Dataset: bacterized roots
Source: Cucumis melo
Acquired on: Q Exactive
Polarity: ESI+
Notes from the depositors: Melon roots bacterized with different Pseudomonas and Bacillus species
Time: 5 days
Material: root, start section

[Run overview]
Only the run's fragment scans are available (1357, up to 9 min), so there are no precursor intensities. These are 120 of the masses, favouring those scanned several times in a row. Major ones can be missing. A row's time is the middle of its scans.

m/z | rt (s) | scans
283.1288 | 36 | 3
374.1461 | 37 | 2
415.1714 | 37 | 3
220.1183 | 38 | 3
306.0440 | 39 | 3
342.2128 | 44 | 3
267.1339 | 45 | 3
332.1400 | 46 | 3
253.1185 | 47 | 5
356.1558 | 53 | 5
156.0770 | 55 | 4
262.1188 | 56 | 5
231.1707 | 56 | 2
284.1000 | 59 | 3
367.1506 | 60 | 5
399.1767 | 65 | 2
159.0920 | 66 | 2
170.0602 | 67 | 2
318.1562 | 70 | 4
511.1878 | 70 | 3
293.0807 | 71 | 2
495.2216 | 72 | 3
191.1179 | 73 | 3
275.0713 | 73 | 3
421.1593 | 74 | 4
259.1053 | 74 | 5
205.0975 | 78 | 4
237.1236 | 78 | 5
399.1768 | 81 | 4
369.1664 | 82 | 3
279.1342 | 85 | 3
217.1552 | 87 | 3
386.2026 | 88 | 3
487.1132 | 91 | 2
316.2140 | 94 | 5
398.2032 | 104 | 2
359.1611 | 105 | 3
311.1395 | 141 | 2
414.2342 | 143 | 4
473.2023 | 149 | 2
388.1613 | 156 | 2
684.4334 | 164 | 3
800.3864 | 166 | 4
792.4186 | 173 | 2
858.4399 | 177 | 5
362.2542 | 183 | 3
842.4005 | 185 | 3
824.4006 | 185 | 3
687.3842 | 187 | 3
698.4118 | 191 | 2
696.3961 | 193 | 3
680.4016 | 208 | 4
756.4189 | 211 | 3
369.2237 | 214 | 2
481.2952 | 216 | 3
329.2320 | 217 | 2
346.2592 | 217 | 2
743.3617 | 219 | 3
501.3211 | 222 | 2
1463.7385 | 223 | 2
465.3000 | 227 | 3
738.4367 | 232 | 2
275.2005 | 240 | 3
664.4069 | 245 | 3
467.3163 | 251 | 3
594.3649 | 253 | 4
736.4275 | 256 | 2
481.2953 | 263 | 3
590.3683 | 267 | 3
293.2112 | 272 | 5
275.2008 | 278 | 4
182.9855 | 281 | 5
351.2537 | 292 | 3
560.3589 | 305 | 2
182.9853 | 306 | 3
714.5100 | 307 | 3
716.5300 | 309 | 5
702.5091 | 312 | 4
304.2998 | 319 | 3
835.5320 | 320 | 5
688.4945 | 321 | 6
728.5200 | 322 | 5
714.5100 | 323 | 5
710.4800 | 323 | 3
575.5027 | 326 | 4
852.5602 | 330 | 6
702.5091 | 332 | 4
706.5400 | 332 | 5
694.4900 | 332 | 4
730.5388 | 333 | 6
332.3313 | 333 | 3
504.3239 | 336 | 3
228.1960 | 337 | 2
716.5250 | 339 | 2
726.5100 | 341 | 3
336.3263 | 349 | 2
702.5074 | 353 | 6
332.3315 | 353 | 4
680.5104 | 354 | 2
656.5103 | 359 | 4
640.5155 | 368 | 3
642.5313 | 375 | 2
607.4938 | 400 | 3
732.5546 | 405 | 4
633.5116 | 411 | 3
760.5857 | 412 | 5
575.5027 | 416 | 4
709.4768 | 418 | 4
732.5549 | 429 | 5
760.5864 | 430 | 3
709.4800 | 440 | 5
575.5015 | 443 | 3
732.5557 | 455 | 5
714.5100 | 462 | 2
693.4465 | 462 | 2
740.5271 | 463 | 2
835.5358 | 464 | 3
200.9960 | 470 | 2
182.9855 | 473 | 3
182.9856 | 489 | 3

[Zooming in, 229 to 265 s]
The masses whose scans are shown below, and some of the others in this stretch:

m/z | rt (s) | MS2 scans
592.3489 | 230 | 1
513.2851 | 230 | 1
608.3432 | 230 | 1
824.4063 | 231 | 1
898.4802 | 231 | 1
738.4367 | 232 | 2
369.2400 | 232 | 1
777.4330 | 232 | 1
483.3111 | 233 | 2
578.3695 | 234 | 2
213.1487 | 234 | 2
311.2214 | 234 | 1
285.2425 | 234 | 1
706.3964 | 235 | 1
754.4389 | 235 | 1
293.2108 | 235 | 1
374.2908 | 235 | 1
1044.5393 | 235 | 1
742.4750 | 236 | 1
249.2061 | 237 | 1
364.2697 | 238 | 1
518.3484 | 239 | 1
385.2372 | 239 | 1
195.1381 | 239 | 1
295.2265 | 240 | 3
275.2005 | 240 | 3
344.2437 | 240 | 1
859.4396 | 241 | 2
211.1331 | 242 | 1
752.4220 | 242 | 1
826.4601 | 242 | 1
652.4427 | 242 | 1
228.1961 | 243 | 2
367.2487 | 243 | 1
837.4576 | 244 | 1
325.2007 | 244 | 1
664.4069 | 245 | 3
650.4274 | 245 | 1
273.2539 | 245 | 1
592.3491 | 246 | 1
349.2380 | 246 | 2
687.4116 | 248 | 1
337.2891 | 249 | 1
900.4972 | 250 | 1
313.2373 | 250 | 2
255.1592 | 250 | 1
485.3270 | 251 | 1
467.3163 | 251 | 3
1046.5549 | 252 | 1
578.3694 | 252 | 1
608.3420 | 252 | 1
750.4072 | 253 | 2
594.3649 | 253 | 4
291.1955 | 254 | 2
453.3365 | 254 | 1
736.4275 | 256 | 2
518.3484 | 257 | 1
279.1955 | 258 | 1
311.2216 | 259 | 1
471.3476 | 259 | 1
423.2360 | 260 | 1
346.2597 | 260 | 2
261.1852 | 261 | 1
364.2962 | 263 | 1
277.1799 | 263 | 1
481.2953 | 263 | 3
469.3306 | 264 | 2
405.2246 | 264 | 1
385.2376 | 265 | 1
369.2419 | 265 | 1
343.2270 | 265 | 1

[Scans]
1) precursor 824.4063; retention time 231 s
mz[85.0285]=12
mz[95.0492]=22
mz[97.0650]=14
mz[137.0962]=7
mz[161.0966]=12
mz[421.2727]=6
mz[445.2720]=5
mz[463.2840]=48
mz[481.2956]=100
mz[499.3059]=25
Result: Likely formula C41H58O16 ([M+NH4]+, ion C41H62NO16+). Confidence 0.96. Likely class: Steroids and steroid derivatives.
Peak formulas, by exact mass: 85.0285 C4H5O2+; 95.0492 C6H7O+; 97.0650 C6H9O+; 137.0962 C9H13O+; 161.0966 C11H13O+; 421.2727 C28H37O3+; 445.2720 C30H37O3+; 463.2840 C30H39O4+; 481.2956 C30H41O5+; 499.3059 C30H43O6+
Possible structures for C41H58O16 [M+NH4]+ (probability): CC(=O)OC(C)(C)C=CC(=O)C(C)(O)C1C(O)CC2(C)C3CC=C4C(CC(OC5OC(COC(=O)CC(=O)O)C(O)C(O)C5O)C(=O)C4(C)C)C3(C)C(=O)CC12C (in silico) (0.21); other (0.79)

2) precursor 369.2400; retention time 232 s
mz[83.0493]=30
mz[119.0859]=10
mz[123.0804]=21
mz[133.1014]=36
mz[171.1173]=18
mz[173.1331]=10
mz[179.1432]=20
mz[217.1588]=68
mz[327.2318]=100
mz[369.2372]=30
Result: Small ions: 173.1331 C13H17+, 171.1173 C13H15+, 133.1014 C10H13+, 119.0859 C9H11+, 83.0493 C5H7O+. No formula scored well. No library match.

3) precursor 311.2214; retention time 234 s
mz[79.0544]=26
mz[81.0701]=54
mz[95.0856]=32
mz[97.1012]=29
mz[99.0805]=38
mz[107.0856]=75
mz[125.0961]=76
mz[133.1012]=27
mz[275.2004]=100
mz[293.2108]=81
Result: The ion is C18H31O4+. Confidence 1.00. Likely class: Fatty Acyls.
Peak formulas, by exact mass: 79.0544 C6H7+; 81.0701 C6H9+; 95.0856 C7H11+; 97.1012 C7H13+; 99.0805 C6H11O+; 107.0856 C8H11+; 125.0961 C8H13O+ loss of C10H18O3; 133.1012 C10H13+ loss of C8H18O4; 275.2004 C18H27O2+ loss of 2 H2O; 293.2108 C18H29O3+ loss of H2O

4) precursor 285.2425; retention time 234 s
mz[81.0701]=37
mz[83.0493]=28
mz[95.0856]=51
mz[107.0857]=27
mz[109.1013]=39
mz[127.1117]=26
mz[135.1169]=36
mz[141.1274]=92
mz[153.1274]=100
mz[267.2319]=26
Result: The ion is C17H33O3+. Confidence 1.00.
Peak formulas, by exact mass: 81.0701 C6H9+; 83.0493 C5H7O+; 95.0856 C7H11+ loss of C10H22O3; 107.0857 C8H11+; 109.1013 C8H13+ loss of C9H20O3; 127.1117 C8H15O+ loss of C9H18O2; 135.1169 C10H15+; 141.1274 C9H17O+ loss of C8H16O2; 153.1274 C10H17O+ loss of C7H16O2; 267.2319 C17H31O2+ loss of H2O

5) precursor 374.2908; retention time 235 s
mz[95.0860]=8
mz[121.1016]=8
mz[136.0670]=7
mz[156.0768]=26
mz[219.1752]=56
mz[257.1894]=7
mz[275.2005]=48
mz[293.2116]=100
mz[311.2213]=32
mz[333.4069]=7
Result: Best ion formula, uncertain: C20H40NO5+. Confidence 0.74.
Peak formulas, by exact mass: 95.0860 C7H11+; 257.1894 C18H25O+; 275.2005 C18H27O2+; 293.2116 C18H29O3+; 311.2213 C18H31O4+

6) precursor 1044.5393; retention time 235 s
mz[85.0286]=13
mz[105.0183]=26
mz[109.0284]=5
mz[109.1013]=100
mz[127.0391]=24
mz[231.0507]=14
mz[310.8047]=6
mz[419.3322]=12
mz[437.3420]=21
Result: Likely formula C51H78O21 ([M+NH4]+, ion C51H82NO21+). Confidence 0.97.
Peak formulas, by exact mass: 85.0286 C4H5O2+; 105.0183 C3H5O4+; 109.0284 C6H5O2+; 109.1013 C8H13+; 127.0391 C6H7O3+; 231.0507 C9H11O7+; 419.3322 C30H43O+; 437.3420 C30H45O2+

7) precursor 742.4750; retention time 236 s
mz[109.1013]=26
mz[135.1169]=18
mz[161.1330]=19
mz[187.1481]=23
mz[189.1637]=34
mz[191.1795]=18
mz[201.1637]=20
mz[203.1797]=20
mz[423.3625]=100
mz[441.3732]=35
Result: Likely formula C39H64O12 ([M+NH4]+, ion C39H68NO12+). Confidence 0.95.
Peak formulas, by exact mass: 109.1013 C8H13+; 135.1169 C10H15+; 161.1330 C12H17+; 187.1481 C14H19+; 189.1637 C14H21+; 191.1795 C14H23+; 201.1637 C15H21+; 203.1797 C15H23+; 423.3625 C30H47O+; 441.3732 C30H49O2+

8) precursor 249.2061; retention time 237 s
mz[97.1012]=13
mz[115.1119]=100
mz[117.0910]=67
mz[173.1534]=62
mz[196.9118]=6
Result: Likely formula C13H28O4 ([M+H]+, ion C13H29O4+). Confidence 0.99. Likely class: Organooxygen compounds.
Peak formulas, by exact mass: 97.1012 C7H13+; 115.1119 C7H15O+ loss of C6H14O3; 117.0910 C6H13O2+ loss of C7H16O2; 173.1534 C10H21O2+ loss of C3H8O2

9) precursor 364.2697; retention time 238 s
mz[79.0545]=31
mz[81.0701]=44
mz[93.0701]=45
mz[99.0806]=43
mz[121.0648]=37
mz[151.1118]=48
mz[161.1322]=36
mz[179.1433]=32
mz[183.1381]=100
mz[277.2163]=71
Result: Best ion formula, uncertain: C18H38NO6+. This spectrum alone may not be enough to confirm it. Confidence 0.58.
Peak formulas, by exact mass: 79.0545 C6H7+; 81.0701 C6H9+; 93.0701 C7H9+; 99.0806 C6H11O+; 121.0648 C8H9O+; 151.1118 C10H15O+; 161.1322 C12H17+; 179.1433 C12H19O+; 183.1381 C11H19O2+

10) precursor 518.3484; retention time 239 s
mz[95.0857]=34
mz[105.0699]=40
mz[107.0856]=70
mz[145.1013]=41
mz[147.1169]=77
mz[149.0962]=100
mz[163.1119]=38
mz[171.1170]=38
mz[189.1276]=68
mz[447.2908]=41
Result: Likely formula C30H44O6 ([M+NH4]+, ion C30H48NO6+). Confidence 0.99.
Peak formulas, by exact mass: 95.0857 C7H11+; 105.0699 C8H9+; 107.0856 C8H11+; 145.1013 C11H13+; 147.1169 C11H15+; 149.0962 C10H13O+; 163.1119 C11H15O+; 171.1170 C13H15+; 189.1276 C13H17O+; 447.2908 C30H39O3+

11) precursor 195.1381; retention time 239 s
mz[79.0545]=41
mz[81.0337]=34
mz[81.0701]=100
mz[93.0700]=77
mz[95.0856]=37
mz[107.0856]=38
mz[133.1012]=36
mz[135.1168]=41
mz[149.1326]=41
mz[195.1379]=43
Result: The ion is C12H19O2+. Confidence 1.00.
Peak formulas, by exact mass: 79.0545 C6H7+ loss of C6H12O2; 81.0337 C5H5O+ loss of C7H14O; 81.0701 C6H9+ loss of C6H10O2; 93.0700 C7H9+ loss of C5H10O2; 95.0856 C7H11+ loss of C5H8O2; 107.0856 C8H11+ loss of C4H8O2; 133.1012 C10H13+ loss of C2H6O2; 135.1168 C10H15+ loss of C2H4O2; 149.1326 C11H17+ loss of CH2O2; 195.1379 precursor

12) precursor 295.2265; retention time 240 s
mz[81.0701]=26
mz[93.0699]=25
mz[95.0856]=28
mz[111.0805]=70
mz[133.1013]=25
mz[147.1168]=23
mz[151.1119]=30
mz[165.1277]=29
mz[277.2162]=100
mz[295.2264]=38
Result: The ion is C18H31O3+. Confidence 1.00.
Peak formulas, by exact mass: 81.0701 C6H9+; 93.0699 C7H9+; 95.0856 C7H11+; 111.0805 C7H11O+ loss of C11H20O2; 133.1013 C10H13+ loss of C8H18O3; 147.1168 C11H15+ loss of C7H16O3; 151.1119 C10H15O+ loss of C8H16O2; 165.1277 C11H17O+ loss of C7H14O2; 277.2162 C18H29O2+ loss of H2O; 295.2264 precursor

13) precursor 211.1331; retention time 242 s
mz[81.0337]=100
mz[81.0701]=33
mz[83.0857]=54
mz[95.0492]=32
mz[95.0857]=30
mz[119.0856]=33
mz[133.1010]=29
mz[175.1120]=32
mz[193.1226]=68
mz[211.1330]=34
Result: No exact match. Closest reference: Brassylic acid, O=C(O)CCCCCCCCCCCC(=O)O ([M+H-H2O]+ 227.1642), shifted by -16.0313 (-CH4). 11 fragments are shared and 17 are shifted. That gives C12H19O3+. Treat the relationship as a lead only.
Peak formulas, by exact mass: 81.0337 C5H5O+ loss of C7H14O2; 81.0701 C6H9+ loss of C6H10O3; 83.0857 C6H11+ loss of C6H8O3; 95.0492 C6H7O+ loss of C6H12O2; 95.0857 C7H11+ loss of C5H8O3; 119.0856 C9H11+ loss of C3H8O3; 133.1010 C10H13+ loss of C2H6O3; 175.1120 C12H15O+ loss of 2 H2O; 193.1226 C12H17O2+ loss of H2O; 211.1330 precursor

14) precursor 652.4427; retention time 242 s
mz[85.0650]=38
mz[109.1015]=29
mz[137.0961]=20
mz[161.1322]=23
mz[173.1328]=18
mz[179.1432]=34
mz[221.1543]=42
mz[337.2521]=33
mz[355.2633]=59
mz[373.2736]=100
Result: Likely formula C36H58O9 ([M+NH4]+, ion C36H62NO9+). Confidence 0.92.
Peak formulas, by exact mass: 85.0650 C5H9O+; 109.1015 C8H13+; 137.0961 C9H13O+; 161.1322 C12H17+; 173.1328 C13H17+; 179.1432 C12H19O+; 221.1543 C14H21O2+; 337.2521 C24H33O+; 355.2633 C24H35O2+; 373.2736 C24H37O3+
Possible structures for C36H58O9 [M+NH4]+ (probability): C=C(C)C=CCC(C)(O)C1CCC2(C)C1C(OC1OC(CO)C(O)C(O)C1O)CC1C(C)(CCC(=O)O)C(C(=C)C)CCC12C (0.11); other (0.89)

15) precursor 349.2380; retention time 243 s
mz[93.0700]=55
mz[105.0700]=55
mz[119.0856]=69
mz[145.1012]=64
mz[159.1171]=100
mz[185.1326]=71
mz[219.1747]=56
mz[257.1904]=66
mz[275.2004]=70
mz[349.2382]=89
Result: The ion is C21H33O4+. Confidence 1.00.
Peak formulas, by exact mass: 93.0700 C7H9+; 105.0700 C8H9+; 119.0856 C9H11+; 145.1012 C11H13+; 159.1171 C12H15+ loss of C9H18O4; 185.1326 C14H17+ loss of C7H16O4; 219.1747 C15H23O+ loss of C6H10O3; 257.1904 C18H25O+ loss of C3H8O3; 275.2004 C18H27O2+ loss of C3H6O2; 349.2382 precursor

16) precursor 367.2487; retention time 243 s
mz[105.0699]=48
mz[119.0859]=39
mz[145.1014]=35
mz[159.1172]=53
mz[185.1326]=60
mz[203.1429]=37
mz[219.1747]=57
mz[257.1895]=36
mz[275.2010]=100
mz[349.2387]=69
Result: The ion is C21H35O5+. Confidence 0.99.
Peak formulas, by exact mass: 105.0699 C8H9+; 119.0859 C9H11+; 145.1014 C11H13+; 159.1172 C12H15+; 185.1326 C14H17+; 203.1429 C14H19O+ loss of C7H16O4; 219.1747 C15H23O+ loss of C6H12O4; 257.1895 C18H25O+; 275.2010 C18H27O2+ loss of C3H8O3; 349.2387 C21H33O4+ loss of H2O

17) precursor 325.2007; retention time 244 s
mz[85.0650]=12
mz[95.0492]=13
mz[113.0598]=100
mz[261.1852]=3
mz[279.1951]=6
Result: Best ion formula, uncertain: C18H29O5+. Confidence 0.87.
Peak formulas, by exact mass: 85.0650 C5H9O+; 95.0492 C6H7O+; 113.0598 C6H9O2+; 279.1951 C17H27O3+ loss of CH2O2

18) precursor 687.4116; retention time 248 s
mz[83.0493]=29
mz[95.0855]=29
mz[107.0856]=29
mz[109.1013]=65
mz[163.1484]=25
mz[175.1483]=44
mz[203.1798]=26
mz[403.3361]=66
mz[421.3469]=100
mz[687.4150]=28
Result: The ion is C39H59O10+. Confidence 0.94.
Peak formulas, by exact mass: 83.0493 C5H7O+; 95.0855 C7H11+; 107.0856 C8H11+; 109.1013 C8H13+; 163.1484 C12H19+; 175.1483 C13H19+; 203.1798 C15H23+; 403.3361 C30H43+; 421.3469 C30H45O+; 687.4150 precursor

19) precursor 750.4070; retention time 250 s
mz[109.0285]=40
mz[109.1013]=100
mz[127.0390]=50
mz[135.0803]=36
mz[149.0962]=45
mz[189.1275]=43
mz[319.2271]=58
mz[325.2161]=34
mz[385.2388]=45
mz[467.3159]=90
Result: Likely formula C39H56O13 ([M+NH4]+, ion C39H60NO13+). Confidence 0.98. Likely class: Steroids and steroid derivatives.
Peak formulas, by exact mass: 109.0285 C6H5O2+; 109.1013 C8H13+; 127.0390 C6H7O3+; 135.0803 C9H11O+; 149.0962 C10H13O+; 189.1275 C13H17O+; 319.2271 C20H31O3+; 325.2161 C22H29O2+; 385.2388 C24H33O4+; 467.3159 C30H43O4+
Possible structures for C39H56O13 [M+NH4]+ (probability): CC(C)=CC1CC(C)(O)C2C(CC3(C)C4CC=C5C(CC(OC6OC(COC(=O)CC(=O)O)C(O)C(O)C6O)C(=O)C5(C)C)C4(C)C(=O)CC23C)O1 (in silico) (0.19); other (0.81)

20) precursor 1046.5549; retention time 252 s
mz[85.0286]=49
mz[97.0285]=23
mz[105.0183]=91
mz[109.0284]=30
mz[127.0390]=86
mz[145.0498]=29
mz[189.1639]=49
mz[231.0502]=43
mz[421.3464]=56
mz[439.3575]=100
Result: Likely formula C51H80O21 ([M+NH4]+, ion C51H84NO21+). Confidence 0.99.
Peak formulas, by exact mass: 85.0286 C4H5O2+; 97.0285 C5H5O2+; 105.0183 C3H5O4+; 109.0284 C6H5O2+; 127.0390 C6H7O3+; 145.0498 C6H9O4+; 189.1639 C14H21+; 231.0502 C9H11O7+; 421.3464 C30H45O+; 439.3575 C30H47O2+

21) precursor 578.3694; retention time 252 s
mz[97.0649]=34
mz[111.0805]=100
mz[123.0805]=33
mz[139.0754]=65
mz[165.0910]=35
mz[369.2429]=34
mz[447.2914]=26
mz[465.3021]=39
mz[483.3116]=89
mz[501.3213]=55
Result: C32H48O8, [M+NH4]+: Cucurbitacin q1 or an isomer (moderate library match). CC(=O)OC(C)(C)C=CC(=O)C(C)(O)C1C(O)CC2(C)C3CC=C4C(CC(O)C(O)C4(C)C)C3(C)C(=O)CC12C.
Peak formulas, by exact mass: 97.0649 C6H9O+; 111.0805 C7H11O+; 123.0805 C8H11O+; 139.0754 C8H11O2+; 447.2914 C30H39O3+; 465.3021 C30H41O4+; 483.3116 C30H43O5+; 501.3213 C30H45O6+ loss of C2H7NO2

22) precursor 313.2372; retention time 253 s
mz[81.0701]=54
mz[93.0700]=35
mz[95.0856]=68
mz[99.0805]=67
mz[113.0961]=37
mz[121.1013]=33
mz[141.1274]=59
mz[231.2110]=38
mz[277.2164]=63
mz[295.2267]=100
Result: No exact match. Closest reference: FA 18:2;O3 ([M+H-H2O]+ 311.2217), shifted by +2.0157 (+H2). (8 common, 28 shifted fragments) Ion formula C18H33O4+. Treat the relationship as a lead only.
Peak formulas, by exact mass: 81.0701 C6H9+; 93.0700 C7H9+; 95.0856 C7H11+; 99.0805 C6H11O+; 113.0961 C7H13O+; 231.2110 C17H27+; 277.2164 C18H29O2+ loss of 2 H2O; 295.2267 C18H31O3+ loss of H2O

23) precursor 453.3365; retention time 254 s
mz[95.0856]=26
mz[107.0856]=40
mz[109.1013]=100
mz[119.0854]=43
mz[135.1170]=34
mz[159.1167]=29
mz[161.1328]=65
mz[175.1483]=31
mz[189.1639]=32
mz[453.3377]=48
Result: The ion is C30H45O3+. Confidence 1.00.
Peak formulas, by exact mass: 95.0856 C7H11+; 107.0856 C8H11+; 109.1013 C8H13+; 119.0854 C9H11+; 135.1170 C10H15+; 159.1167 C12H15+; 161.1328 C12H17+; 175.1483 C13H19+; 189.1639 C14H21+; 453.3377 precursor

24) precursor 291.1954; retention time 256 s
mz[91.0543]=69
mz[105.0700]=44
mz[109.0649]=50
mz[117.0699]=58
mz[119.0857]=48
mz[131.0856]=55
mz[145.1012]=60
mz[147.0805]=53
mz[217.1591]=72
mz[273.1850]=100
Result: The ion is C18H27O3+. Confidence 1.00.
Peak formulas, by exact mass: 91.0543 C7H7+; 105.0700 C8H9+ loss of C10H18O3; 109.0649 C7H9O+ loss of C11H18O2; 117.0699 C9H9+ loss of C9H18O3; 119.0857 C9H11+ loss of C9H16O3; 131.0856 C10H11+ loss of C8H16O3; 145.1012 C11H13+ loss of C7H14O3; 147.0805 C10H11O+ loss of C8H16O2; 217.1591 C15H21O+ loss of C3H6O2; 273.1850 C18H25O2+ loss of H2O

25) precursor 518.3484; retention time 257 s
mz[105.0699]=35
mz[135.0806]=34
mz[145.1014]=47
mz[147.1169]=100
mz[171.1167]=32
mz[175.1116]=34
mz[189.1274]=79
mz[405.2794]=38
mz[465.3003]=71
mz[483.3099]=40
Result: The ion is C30H48NO6+. Confidence 0.99.
Peak formulas, by exact mass: 105.0699 C8H9+; 135.0806 C9H11O+; 145.1014 C11H13+; 147.1169 C11H15+; 171.1167 C13H15+; 175.1116 C12H15O+; 189.1274 C13H17O+; 405.2794 C28H37O2+; 465.3003 C30H41O4+ loss of 2 H2O + NH3; 483.3099 C30H43O5+ loss of H2O + NH3

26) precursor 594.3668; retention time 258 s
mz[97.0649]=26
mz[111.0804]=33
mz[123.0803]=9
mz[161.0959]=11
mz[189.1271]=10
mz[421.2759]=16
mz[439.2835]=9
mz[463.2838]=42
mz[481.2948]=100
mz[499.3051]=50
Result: Likely formula C32H48O9 ([M+NH4]+, ion C32H52NO9+). Confidence 0.97. Likely class: Steroids and steroid derivatives.
Peak formulas, by exact mass: 97.0649 C6H9O+; 111.0804 C7H11O+; 123.0803 C8H11O+; 161.0959 C11H13O+; 189.1271 C13H17O+; 463.2838 C30H39O4+; 481.2948 C30H41O5+; 499.3051 C30H43O6+
Possible structures for C32H48O9 [M+NH4]+ (probability): CC(=O)OC(C)(C)C=CC(=O)C(C)(O)C1C(O)CC2(C)C3C(O)C=C4C(CC(O)C(O)C4(C)C)C3(C)C(=O)CC12C (0.41); CC(=O)OC1C(O)C(C(C)(O)C(=O)C=CC(C)(C)O)C2(C)CC(=O)C3(C)C4CC(O)C(O)C(C)(C)C4=CCC3C12C (0.04); other (0.55)

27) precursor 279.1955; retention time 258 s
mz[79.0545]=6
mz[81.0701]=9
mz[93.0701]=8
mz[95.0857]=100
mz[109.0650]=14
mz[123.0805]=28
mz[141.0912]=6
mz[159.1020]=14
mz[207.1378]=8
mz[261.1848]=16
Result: The ion is C17H27O3+. Confidence 1.00.
Peak formulas, by exact mass: 79.0545 C6H7+; 81.0701 C6H9+ loss of C11H18O3; 93.0701 C7H9+ loss of C10H18O3; 95.0857 C7H11+ loss of C10H16O3; 109.0650 C7H9O+ loss of C10H18O2; 123.0805 C8H11O+ loss of C9H16O2; 141.0912 C8H13O2+ loss of C9H14O; 159.1020 C8H15O3+ loss of C9H12; 207.1378 C13H19O2+ loss of C4H8O; 261.1848 C17H25O2+ loss of H2O

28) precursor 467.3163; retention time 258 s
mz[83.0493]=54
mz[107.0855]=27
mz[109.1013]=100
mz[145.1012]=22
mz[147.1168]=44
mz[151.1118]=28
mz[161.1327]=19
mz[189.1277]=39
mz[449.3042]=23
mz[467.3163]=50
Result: The ion is C30H43O4+. Confidence 1.00.
Peak formulas, by exact mass: 83.0493 C5H7O+; 107.0855 C8H11+; 109.1013 C8H13+; 145.1012 C11H13+; 147.1168 C11H15+; 151.1118 C10H15O+; 161.1327 C12H17+; 189.1277 C13H17O+; 449.3042 C30H41O3+ loss of H2O; 467.3163 precursor

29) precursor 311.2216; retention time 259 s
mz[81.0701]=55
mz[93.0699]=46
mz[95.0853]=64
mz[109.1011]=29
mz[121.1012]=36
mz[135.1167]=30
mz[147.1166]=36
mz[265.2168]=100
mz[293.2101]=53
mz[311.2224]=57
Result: The ion is C18H31O4+. Confidence 1.00.
Peak formulas, by exact mass: 81.0701 C6H9+; 93.0699 C7H9+; 95.0853 C7H11+; 109.1011 C8H13+; 135.1167 C10H15+ loss of C8H16O4; 147.1166 C11H15+ loss of C7H16O4; 265.2168 C17H29O2+ loss of CH2O2; 293.2101 C18H29O3+ loss of H2O; 311.2224 precursor

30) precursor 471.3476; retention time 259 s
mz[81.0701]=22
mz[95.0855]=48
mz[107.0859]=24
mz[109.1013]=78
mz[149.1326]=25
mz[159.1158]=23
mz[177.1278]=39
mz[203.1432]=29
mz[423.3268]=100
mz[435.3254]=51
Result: The ion is C30H47O4+. Confidence 1.00.
Peak formulas, by exact mass: 81.0701 C6H9+; 95.0855 C7H11+; 107.0859 C8H11+; 109.1013 C8H13+; 149.1326 C11H17+; 177.1278 C12H17O+; 203.1432 C14H19O+; 423.3268 C29H43O2+ loss of CH4O2; 435.3254 C30H43O2+ loss of 2 H2O

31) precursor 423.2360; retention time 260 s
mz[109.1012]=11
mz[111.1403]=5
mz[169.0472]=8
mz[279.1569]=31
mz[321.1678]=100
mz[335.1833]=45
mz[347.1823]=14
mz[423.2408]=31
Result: Best ion formula, uncertain: C21H36NaO7+. Confidence 0.71.
Peak formulas, by exact mass: 109.1012 C8H13+; 169.0472 C6H10NaO4+; 279.1569 C14H24NaO4+ loss of C7H12O3; 321.1678 C16H26NaO5+ loss of C5H10O2; 335.1833 C17H28NaO5+ loss of C4H8O2; 347.1823 C18H28NaO5+ loss of C3H8O2

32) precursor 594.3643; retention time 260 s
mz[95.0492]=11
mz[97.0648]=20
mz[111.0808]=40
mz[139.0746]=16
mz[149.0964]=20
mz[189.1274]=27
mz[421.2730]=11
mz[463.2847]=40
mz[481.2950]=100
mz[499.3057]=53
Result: Likely formula C32H48O9 ([M+NH4]+, ion C32H52NO9+). Confidence 0.98. Likely class: Steroids and steroid derivatives.
Peak formulas, by exact mass: 95.0492 C6H7O+; 97.0648 C6H9O+; 111.0808 C7H11O+; 139.0746 C8H11O2+; 149.0964 C10H13O+; 189.1274 C13H17O+; 463.2847 C30H39O4+; 481.2950 C30H41O5+; 499.3057 C30H43O6+
Possible structures for C32H48O9 [M+NH4]+ (probability): CC(=O)OC(C)(C)C=CC(=O)C(C)(O)C1C(O)CC2(C)C3C(O)C=C4C(CC(O)C(O)C4(C)C)C3(C)C(=O)CC12C (0.41); CC(=O)OC1C(O)C(C(C)(O)C(=O)C=CC(C)(C)O)C2(C)CC(=O)C3(C)C4CC(O)C(O)C(C)(C)C4=CCC3C12C (0.04); other (0.55)

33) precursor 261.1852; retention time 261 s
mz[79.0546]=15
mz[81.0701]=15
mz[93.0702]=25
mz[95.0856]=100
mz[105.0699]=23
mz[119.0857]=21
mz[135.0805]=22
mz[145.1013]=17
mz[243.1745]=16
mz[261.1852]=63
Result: The ion is C17H25O2+. Confidence 1.00.
Peak formulas, by exact mass: 79.0546 C6H7+ loss of C11H18O2; 81.0701 C6H9+ loss of C11H16O2; 93.0702 C7H9+ loss of C10H16O2; 95.0856 C7H11+ loss of C10H14O2; 105.0699 C8H9+ loss of C9H16O2; 119.0857 C9H11+ loss of C8H14O2; 135.0805 C9H11O+ loss of C8H14O; 145.1013 C11H13+ loss of C6H12O2; 243.1745 C17H23O+ loss of H2O; 261.1852 precursor

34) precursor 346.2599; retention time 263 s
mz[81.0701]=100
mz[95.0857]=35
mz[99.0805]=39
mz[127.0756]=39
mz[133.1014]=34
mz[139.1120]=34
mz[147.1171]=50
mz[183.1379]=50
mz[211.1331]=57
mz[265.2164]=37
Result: Likely formula C18H32O5 ([M+NH4]+, ion C18H36NO5+). Confidence 0.95.
Peak formulas, by exact mass: 81.0701 C6H9+; 95.0857 C7H11+; 99.0805 C6H11O+; 127.0756 C7H11O2+; 133.1014 C10H13+; 139.1120 C9H15O+; 147.1171 C11H15+; 183.1379 C11H19O2+ loss of C7H17NO3; 265.2164 C17H29O2+

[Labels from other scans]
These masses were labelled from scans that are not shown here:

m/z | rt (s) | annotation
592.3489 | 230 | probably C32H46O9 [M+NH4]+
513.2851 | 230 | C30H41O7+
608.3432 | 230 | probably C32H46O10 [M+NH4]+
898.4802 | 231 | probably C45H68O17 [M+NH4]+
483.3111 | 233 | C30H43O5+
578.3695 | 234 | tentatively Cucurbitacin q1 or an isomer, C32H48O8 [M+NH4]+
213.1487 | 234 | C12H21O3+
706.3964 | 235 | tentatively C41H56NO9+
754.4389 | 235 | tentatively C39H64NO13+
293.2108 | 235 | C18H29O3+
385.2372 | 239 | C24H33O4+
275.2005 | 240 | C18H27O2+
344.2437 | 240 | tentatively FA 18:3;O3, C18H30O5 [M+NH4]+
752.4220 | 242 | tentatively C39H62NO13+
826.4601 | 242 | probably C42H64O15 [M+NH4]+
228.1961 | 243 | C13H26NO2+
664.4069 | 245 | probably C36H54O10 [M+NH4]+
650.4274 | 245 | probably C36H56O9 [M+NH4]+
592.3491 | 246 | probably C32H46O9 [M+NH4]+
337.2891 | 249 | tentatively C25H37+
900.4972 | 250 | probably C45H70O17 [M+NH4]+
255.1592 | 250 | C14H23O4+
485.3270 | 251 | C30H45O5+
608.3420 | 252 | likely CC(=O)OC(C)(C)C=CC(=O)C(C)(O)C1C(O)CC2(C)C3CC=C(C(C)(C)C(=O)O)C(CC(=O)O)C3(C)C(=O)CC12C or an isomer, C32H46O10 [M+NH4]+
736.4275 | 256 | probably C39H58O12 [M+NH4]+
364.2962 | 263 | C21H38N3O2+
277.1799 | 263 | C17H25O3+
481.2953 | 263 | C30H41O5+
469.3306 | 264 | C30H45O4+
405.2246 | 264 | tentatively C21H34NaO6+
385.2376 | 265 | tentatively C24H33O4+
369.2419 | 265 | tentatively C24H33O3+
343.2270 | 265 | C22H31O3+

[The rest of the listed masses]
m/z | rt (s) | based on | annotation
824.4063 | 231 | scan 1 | probably C41H58O16 [M+NH4]+
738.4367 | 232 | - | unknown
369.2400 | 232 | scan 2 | unknown
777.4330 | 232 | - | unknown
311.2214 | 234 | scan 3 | C18H31O4+
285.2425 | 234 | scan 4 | C17H33O3+
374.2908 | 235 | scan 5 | tentatively C20H40NO5+
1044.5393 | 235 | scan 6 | probably C51H78O21 [M+NH4]+
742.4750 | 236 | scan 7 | probably C39H64O12 [M+NH4]+
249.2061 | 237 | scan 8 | probably C13H28O4 [M+H]+
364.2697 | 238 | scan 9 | tentatively C18H38NO6+
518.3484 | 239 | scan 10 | probably C30H44O6 [M+NH4]+
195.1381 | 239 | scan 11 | C12H19O2+
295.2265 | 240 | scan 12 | C18H31O3+
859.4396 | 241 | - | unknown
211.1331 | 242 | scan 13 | C12H19O3+
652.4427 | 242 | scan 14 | probably C36H58O9 [M+NH4]+
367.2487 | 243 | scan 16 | C21H35O5+
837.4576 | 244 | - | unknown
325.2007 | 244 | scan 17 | tentatively C18H29O5+
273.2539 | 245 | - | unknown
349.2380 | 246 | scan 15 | C21H33O4+
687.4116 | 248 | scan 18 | C39H59O10+
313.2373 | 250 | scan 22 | C18H33O4+
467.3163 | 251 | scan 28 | C30H43O4+
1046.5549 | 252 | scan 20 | probably C51H80O21 [M+NH4]+
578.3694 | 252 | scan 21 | tentatively Cucurbitacin q1 or an isomer, C32H48O8 [M+NH4]+
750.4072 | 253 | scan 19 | probably C39H56O13 [M+NH4]+
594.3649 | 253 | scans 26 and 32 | probably C32H48O9 [M+NH4]+
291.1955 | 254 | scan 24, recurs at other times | C18H27O3+ (perhaps background, or a peak's tail)
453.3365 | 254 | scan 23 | C30H45O3+
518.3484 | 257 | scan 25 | C30H48NO6+
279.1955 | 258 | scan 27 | C17H27O3+
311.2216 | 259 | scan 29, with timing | probably [M+H-H2O]+ of the molecule that gives 346.2597 (C18H32O5)
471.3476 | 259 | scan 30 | C30H47O4+
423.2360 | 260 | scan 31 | tentatively C21H36NaO7+
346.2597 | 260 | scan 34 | probably C18H32O5 [M+NH4]+
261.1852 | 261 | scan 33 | C17H25O2+

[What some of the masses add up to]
- At 260 s, 2 masses probably come from one molecule, C18H32O5: 346.2597 [M+NH4]+ and 311.2216 [M+H-H2O]+.